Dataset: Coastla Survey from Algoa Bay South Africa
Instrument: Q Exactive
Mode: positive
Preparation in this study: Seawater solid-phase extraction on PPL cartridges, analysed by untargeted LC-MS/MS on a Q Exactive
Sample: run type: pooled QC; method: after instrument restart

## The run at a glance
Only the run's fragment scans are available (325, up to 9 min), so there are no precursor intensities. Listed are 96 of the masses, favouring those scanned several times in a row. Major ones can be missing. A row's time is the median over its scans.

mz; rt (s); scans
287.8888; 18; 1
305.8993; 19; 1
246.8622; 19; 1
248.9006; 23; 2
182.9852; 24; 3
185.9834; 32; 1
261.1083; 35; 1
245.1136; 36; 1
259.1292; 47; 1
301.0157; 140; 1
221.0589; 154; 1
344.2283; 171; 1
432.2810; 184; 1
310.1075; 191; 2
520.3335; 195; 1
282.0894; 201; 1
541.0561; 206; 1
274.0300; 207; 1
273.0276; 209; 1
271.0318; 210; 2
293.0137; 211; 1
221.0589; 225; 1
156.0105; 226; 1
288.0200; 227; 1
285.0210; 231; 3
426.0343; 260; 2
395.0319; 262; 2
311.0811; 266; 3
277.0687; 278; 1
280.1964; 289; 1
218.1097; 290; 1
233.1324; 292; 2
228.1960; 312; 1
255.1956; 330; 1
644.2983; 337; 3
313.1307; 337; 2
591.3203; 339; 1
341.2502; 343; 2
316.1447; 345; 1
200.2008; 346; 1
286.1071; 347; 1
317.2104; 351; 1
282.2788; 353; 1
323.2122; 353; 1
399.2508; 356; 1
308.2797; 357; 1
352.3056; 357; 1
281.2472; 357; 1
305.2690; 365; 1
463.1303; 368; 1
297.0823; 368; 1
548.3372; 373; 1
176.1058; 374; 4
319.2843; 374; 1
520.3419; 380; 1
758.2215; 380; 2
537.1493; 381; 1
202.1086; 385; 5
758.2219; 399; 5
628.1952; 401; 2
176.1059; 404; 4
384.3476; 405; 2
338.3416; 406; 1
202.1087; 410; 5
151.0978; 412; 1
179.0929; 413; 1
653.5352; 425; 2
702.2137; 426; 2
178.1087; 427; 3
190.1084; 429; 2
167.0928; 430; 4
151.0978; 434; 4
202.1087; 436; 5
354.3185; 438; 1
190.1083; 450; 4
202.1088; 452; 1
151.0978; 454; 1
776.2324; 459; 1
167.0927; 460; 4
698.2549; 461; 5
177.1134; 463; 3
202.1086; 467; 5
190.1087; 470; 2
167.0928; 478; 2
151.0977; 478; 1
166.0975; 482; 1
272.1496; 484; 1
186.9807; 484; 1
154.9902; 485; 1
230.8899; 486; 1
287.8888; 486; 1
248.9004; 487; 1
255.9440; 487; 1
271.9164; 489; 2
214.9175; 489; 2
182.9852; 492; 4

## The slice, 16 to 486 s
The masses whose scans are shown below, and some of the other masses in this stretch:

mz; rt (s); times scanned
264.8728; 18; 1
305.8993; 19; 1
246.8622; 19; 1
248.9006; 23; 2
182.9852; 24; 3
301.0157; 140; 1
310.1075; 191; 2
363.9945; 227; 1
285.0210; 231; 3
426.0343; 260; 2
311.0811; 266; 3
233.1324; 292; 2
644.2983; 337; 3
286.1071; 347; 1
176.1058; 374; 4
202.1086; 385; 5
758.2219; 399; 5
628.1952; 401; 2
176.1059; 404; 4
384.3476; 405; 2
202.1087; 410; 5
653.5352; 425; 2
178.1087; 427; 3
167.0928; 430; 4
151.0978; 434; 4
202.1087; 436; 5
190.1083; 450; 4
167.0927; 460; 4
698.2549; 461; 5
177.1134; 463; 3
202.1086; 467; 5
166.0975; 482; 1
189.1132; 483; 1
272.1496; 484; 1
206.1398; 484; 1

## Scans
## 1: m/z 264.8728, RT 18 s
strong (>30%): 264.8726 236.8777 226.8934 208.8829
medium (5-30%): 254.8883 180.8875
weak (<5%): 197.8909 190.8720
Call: Reads as inorganic or metal-containing ion. Estimated probability 0.80.

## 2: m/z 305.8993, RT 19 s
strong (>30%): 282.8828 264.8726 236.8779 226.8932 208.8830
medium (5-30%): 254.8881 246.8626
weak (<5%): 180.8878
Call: Reads as inorganic or metal-containing ion. Estimated probability 0.80.

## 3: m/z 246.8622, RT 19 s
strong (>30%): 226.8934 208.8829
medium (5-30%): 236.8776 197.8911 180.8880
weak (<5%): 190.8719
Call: Reads as inorganic or metal-containing ion. Estimated probability 0.80.

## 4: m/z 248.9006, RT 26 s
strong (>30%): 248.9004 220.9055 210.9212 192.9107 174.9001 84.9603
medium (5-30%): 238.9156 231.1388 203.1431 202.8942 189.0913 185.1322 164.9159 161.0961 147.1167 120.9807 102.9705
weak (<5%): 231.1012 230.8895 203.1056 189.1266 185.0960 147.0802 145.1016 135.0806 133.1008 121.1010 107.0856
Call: Reads as inorganic or metal-containing ion. Estimated probability 0.80.

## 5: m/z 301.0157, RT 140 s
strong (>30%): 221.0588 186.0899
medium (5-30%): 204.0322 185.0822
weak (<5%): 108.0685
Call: Formula candidates: C10H10ClN4O3S+, score 0.35. Neutral losses: SO3 to 221.0588.

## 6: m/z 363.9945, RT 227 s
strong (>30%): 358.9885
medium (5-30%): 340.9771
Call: Reads as inorganic or metal-containing ion. Estimated probability 0.65.

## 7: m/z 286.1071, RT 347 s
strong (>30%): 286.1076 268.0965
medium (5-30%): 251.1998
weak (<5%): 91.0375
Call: Likely formula C16H15NO4 ([M+H]+, ion C16H16NO4+). Estimated probability 0.77.
Peak assignments:
268.0965: C16H14NO3+ (loss of H2O)
286.1076: C16H16NO4+ precursor
Possible structures for C16H15NO4 [M+H]+ (probability):
Coumarin 343, O=C(O)c1cc2cc3c4c(c2oc1=O)CCCN4CCC3 (47%)
none of these (53%)

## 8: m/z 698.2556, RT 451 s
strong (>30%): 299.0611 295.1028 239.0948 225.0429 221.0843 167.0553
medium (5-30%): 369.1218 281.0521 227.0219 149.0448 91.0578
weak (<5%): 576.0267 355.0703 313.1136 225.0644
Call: Reads as siloxane background ion. Estimated probability 0.95.

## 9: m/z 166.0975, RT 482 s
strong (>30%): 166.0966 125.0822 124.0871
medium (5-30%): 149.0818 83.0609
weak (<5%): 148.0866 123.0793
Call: Likely formula C8H11N3O ([M+H]+, ion C8H12N3O+).

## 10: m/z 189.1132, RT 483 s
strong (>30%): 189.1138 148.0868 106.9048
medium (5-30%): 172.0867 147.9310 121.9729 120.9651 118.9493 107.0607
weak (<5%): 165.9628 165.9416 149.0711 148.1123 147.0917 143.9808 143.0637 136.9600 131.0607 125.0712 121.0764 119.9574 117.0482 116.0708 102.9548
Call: Composition C10H13N4+; not identified further. This scan alone may not settle the call.

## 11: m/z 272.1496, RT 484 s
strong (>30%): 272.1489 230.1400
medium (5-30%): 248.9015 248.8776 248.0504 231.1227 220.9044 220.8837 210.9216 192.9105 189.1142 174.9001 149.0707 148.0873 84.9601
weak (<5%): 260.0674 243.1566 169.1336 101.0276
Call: Neutral losses: C2H2O to 230.1400. Small ions: 148.0873 C8H10N3+.

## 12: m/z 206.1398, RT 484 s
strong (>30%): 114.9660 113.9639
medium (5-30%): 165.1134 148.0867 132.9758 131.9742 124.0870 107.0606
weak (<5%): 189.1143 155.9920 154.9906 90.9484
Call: Composition C10H16N5+; not identified further. This scan alone may not settle the call. Some main peaks are unassigned, so the spectrum may be mixed.

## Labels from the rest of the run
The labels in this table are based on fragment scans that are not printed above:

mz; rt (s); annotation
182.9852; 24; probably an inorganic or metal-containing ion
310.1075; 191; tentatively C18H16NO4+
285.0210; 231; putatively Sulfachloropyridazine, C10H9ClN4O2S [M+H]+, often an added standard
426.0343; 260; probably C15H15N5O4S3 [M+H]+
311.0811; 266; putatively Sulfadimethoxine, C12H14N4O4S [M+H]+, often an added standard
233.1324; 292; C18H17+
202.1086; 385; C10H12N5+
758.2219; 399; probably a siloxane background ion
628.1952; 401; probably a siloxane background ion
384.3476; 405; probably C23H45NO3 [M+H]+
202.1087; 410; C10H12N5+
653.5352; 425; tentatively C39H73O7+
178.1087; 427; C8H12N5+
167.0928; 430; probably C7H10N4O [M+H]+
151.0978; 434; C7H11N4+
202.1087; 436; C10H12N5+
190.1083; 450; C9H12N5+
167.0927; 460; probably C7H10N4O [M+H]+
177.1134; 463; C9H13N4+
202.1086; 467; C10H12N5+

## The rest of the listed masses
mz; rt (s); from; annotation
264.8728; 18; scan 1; probably an inorganic or metal-containing ion
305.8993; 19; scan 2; probably an inorganic or metal-containing ion
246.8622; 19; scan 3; probably an inorganic or metal-containing ion
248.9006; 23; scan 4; probably an inorganic or metal-containing ion
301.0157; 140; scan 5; no label
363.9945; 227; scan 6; probably an inorganic or metal-containing ion
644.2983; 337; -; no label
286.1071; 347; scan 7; probably C16H15NO4 [M+H]+
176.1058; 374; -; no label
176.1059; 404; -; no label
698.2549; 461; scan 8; probably a siloxane background ion
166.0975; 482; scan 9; probably C8H11N3O [M+H]+
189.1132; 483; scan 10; probably C10H13N4+
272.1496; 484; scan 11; no label
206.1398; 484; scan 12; probably C10H16N5+ (the spectrum may be mixed)